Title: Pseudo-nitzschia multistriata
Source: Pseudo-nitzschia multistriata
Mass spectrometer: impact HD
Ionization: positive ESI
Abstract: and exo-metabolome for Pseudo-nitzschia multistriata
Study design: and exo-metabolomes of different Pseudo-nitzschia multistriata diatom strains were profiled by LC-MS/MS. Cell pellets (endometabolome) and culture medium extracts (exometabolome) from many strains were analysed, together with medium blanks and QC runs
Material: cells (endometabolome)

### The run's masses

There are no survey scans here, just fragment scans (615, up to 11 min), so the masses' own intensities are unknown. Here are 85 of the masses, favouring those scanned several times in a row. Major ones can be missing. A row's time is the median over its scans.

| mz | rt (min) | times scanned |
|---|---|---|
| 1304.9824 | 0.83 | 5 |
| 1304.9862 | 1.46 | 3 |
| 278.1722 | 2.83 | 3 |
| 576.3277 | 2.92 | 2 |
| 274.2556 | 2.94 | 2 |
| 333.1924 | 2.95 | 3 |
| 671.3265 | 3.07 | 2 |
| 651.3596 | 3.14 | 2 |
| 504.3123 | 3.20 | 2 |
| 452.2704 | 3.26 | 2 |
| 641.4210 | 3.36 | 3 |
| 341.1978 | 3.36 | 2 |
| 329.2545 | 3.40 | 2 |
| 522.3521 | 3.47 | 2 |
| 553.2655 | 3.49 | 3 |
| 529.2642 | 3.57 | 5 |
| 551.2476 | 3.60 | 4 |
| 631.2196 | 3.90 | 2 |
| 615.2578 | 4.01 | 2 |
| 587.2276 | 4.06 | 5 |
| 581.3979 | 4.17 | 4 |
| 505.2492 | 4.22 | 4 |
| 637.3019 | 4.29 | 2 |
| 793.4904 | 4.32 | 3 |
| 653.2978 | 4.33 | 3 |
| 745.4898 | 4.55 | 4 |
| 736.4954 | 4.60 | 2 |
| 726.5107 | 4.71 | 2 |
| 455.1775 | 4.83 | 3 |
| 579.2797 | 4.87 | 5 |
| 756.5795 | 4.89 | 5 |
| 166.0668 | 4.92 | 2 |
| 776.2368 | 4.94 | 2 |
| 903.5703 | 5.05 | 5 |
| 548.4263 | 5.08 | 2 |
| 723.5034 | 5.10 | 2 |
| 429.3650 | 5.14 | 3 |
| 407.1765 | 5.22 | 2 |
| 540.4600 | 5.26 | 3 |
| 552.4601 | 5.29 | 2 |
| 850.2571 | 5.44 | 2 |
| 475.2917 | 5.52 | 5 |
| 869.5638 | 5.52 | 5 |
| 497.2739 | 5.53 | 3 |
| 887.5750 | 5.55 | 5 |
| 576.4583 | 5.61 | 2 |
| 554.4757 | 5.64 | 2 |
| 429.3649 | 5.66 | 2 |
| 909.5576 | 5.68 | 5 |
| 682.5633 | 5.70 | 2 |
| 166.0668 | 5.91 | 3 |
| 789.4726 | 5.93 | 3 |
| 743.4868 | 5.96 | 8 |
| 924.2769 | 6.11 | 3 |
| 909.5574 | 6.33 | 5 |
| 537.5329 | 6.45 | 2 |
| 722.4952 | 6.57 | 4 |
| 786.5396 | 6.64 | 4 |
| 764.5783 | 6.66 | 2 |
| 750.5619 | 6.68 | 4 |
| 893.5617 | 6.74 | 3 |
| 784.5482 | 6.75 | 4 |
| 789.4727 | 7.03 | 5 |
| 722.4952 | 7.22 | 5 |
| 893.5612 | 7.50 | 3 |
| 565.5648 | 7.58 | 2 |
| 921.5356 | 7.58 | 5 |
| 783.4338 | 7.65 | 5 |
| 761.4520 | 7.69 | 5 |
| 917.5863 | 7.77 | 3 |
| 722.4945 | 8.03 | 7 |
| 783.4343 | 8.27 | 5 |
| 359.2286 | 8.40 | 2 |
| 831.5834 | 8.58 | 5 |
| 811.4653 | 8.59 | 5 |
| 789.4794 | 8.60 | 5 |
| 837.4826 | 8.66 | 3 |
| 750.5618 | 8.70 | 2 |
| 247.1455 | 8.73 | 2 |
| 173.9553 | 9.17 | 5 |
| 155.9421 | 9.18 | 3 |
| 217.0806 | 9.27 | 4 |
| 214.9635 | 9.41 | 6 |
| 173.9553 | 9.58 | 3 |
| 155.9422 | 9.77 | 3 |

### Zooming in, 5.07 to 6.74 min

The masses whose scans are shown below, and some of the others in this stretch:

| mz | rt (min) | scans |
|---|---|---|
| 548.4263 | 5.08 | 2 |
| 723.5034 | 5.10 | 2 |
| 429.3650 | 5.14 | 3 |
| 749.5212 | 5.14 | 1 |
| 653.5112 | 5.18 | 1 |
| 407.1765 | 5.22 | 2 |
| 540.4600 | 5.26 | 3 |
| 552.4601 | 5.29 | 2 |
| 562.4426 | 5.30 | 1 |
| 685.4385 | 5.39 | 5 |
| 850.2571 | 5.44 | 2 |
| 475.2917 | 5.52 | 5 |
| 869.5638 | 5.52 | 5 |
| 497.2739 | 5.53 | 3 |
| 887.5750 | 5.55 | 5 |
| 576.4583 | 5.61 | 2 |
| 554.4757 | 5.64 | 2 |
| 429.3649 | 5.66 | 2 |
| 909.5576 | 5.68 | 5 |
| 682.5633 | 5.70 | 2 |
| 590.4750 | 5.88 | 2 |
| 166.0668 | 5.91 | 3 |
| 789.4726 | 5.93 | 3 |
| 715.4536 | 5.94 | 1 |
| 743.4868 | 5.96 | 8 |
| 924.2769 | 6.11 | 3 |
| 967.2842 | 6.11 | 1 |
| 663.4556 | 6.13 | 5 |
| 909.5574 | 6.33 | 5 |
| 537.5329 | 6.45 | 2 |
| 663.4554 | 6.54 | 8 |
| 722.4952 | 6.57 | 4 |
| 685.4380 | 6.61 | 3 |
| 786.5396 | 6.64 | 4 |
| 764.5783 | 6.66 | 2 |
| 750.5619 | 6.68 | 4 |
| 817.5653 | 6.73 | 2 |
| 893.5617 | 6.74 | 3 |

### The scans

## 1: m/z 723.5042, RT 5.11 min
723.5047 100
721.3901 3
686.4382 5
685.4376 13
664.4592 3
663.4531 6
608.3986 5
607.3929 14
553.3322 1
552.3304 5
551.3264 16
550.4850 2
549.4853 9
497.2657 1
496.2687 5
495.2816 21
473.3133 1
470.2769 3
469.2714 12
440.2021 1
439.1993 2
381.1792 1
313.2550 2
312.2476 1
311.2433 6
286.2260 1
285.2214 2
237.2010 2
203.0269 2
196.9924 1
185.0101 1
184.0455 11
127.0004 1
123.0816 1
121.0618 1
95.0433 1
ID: Tentative composition C39H72NaO10+. This scan alone may not settle the call.

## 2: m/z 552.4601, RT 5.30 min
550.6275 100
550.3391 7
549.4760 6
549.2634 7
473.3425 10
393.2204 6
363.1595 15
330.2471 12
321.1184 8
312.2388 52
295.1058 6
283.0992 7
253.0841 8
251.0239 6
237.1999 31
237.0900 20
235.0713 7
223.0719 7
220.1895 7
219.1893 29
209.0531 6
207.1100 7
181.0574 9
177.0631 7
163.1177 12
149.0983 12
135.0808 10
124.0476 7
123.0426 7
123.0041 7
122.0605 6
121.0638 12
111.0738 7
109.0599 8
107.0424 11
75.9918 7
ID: Low-mass fragments fit 135.0808 C9H11O+, 122.0605 C7H8NO+. Formula: undetermined. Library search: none.

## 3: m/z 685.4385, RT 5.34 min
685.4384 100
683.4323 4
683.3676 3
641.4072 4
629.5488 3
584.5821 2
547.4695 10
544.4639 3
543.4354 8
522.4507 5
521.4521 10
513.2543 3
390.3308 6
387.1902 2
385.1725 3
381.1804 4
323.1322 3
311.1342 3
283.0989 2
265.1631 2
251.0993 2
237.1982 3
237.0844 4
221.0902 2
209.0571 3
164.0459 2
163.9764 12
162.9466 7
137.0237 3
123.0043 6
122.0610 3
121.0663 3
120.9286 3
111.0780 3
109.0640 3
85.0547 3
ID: Tentative composition C42H63NaO4P+. Another ion of the same compound would help confirm this.

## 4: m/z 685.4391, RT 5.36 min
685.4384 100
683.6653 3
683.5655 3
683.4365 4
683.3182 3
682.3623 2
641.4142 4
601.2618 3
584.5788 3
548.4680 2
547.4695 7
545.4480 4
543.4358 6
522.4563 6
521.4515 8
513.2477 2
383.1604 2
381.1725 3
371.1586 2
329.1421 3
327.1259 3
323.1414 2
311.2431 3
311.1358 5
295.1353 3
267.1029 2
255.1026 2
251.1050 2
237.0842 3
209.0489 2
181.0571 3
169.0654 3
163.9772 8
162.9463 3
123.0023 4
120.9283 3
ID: Tentative composition C42H63NaO4P+. Another ion of the same compound would help confirm this.

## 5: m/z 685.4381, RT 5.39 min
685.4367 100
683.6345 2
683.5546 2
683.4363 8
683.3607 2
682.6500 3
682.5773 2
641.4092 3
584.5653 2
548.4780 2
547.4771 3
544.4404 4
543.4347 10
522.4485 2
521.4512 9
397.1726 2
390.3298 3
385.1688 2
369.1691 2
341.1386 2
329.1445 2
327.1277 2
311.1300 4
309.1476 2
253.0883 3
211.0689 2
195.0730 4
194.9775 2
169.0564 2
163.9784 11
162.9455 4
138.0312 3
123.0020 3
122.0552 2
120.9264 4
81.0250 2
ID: Tentative composition C42H63NaO4P+. Another ion of the same compound would help confirm this.

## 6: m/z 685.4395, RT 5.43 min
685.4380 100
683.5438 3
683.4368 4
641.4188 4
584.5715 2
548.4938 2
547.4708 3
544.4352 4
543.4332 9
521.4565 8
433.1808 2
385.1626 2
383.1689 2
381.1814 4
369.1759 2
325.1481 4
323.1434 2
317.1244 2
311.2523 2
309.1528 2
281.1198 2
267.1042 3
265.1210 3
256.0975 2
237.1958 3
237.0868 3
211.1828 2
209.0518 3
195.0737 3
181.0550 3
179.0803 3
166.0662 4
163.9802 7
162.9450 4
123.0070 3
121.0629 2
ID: Tentative composition C42H63NaO4P+. Another ion of the same compound would help confirm this.

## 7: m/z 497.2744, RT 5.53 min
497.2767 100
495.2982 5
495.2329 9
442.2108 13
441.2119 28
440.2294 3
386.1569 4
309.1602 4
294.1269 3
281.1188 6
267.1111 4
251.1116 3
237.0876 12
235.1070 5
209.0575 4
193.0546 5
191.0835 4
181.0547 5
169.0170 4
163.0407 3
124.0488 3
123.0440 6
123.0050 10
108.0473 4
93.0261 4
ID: Precursor loses C4H8 to 441.2119. Low-mass fragments fit 123.0440 C7H7O2+. Formula: undetermined. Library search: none.

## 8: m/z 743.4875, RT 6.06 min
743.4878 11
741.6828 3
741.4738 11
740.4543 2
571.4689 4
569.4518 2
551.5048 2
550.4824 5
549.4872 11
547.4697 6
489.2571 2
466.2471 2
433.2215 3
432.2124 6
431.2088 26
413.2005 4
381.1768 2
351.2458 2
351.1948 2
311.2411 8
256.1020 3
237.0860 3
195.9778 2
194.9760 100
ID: Tentative composition C38H73NaO10P+. This scan alone may not settle the call.

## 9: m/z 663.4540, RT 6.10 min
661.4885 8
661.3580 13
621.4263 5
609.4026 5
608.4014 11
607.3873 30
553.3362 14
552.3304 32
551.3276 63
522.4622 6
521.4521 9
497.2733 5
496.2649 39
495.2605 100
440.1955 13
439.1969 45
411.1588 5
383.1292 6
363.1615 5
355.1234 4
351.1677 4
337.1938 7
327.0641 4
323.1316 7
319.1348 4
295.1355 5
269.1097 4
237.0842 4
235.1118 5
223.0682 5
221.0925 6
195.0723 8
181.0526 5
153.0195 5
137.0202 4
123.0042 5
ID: Ion formula C42H64O4P+; adduct and structure open. This scan alone may not settle the call. Much of the strong signal is not assigned to this ion.

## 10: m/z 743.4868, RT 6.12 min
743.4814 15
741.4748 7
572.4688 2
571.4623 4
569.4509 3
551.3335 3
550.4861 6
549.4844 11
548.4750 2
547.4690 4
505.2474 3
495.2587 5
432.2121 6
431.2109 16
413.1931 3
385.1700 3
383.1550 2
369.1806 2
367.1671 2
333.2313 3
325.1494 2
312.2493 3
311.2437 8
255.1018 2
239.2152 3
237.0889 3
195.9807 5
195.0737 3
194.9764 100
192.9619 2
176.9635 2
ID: Tentative composition C38H73NaO10P+. This scan alone may not settle the call.

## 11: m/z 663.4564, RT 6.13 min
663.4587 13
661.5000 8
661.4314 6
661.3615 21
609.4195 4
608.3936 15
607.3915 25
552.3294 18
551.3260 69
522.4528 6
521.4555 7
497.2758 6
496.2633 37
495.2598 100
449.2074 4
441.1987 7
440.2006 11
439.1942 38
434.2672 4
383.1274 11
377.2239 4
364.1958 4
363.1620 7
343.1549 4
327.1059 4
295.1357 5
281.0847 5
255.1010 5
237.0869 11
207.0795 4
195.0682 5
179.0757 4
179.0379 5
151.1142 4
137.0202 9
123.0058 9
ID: Ion formula C42H64O4P+; adduct and structure open. This scan alone may not settle the call. Much of the strong signal is not assigned to this ion.

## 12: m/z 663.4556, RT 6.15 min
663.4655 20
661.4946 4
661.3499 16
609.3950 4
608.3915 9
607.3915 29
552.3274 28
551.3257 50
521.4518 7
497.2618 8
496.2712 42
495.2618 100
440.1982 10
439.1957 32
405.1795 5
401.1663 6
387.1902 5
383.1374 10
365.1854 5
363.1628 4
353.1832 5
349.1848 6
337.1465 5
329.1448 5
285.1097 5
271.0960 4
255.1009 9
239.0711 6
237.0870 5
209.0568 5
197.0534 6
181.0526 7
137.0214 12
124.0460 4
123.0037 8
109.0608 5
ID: Ion formula C42H64O4P+; adduct and structure open. This scan alone may not settle the call.

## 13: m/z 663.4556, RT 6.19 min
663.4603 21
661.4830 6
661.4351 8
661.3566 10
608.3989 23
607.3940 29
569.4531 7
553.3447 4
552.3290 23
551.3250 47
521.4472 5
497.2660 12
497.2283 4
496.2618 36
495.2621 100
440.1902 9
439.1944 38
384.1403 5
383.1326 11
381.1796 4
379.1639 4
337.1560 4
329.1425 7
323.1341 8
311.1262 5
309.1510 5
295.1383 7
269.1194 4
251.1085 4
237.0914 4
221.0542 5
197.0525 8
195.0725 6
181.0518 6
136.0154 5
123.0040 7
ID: Ion formula C42H64O4P+; adduct and structure open. This scan alone may not settle the call.

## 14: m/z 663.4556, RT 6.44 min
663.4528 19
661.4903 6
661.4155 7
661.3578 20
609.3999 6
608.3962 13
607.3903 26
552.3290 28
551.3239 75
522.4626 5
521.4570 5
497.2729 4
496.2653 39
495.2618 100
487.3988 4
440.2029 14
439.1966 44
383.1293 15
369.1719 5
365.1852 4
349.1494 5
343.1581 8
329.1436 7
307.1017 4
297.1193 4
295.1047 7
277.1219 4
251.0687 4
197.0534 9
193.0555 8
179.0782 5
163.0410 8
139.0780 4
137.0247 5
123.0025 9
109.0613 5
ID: Ion formula C42H64O4P+; adduct and structure open. This scan alone may not settle the call.

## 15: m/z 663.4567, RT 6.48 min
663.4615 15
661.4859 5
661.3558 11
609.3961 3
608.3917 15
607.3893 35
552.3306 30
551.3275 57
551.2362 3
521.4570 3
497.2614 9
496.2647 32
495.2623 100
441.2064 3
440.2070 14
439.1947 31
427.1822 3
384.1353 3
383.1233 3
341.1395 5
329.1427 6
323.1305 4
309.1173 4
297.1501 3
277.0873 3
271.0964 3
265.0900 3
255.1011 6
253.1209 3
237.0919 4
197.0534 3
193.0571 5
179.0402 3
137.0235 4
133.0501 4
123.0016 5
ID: Ion formula C42H64O4P+; adduct and structure open. This scan alone may not settle the call.

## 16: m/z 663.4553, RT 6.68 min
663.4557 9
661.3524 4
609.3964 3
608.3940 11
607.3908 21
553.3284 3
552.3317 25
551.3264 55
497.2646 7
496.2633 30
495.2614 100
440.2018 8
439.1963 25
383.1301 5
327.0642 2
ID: Ion formula C42H64O4P+; adduct and structure open. This scan alone may not settle the call.

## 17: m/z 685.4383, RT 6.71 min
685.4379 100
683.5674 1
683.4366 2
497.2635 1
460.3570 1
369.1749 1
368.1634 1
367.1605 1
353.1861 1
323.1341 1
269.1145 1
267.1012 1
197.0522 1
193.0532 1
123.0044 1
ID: Tentative composition C42H63NaO4P+. Another ion of the same compound would help confirm this.

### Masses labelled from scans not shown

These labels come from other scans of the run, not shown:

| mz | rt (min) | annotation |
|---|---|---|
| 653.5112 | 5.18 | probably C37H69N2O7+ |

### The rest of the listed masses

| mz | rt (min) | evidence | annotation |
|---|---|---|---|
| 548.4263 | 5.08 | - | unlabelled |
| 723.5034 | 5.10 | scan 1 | tentatively C39H72NaO10+ |
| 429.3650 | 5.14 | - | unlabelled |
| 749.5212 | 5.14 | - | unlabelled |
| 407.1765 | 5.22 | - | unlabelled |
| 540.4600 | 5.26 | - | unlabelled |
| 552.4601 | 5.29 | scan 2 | unlabelled |
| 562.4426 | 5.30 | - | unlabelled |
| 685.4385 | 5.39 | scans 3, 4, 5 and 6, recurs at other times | tentatively C42H63NaO4P+ (perhaps background, or a peak's tail) |
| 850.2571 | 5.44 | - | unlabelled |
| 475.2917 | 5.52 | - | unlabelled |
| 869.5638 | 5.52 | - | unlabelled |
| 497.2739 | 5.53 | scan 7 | unlabelled |
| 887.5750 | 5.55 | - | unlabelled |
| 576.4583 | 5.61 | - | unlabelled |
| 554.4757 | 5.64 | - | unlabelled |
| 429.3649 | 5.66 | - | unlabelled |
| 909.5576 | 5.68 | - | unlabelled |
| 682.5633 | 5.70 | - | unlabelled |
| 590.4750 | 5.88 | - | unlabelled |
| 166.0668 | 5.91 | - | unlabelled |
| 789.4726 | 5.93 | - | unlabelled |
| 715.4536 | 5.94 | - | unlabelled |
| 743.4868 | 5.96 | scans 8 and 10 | tentatively C38H73NaO10P+ |
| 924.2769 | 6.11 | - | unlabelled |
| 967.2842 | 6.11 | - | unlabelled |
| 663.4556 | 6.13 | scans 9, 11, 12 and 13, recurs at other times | probably C42H64O4P+ (the spectrum may be mixed) (perhaps background, or a peak's tail) |
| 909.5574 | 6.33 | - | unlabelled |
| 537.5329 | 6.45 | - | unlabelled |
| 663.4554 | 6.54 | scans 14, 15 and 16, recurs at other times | probably C42H64O4P+ (perhaps background, or a peak's tail) |
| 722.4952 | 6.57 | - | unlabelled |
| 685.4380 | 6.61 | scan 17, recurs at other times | tentatively C42H63NaO4P+ (perhaps background, or a peak's tail) |
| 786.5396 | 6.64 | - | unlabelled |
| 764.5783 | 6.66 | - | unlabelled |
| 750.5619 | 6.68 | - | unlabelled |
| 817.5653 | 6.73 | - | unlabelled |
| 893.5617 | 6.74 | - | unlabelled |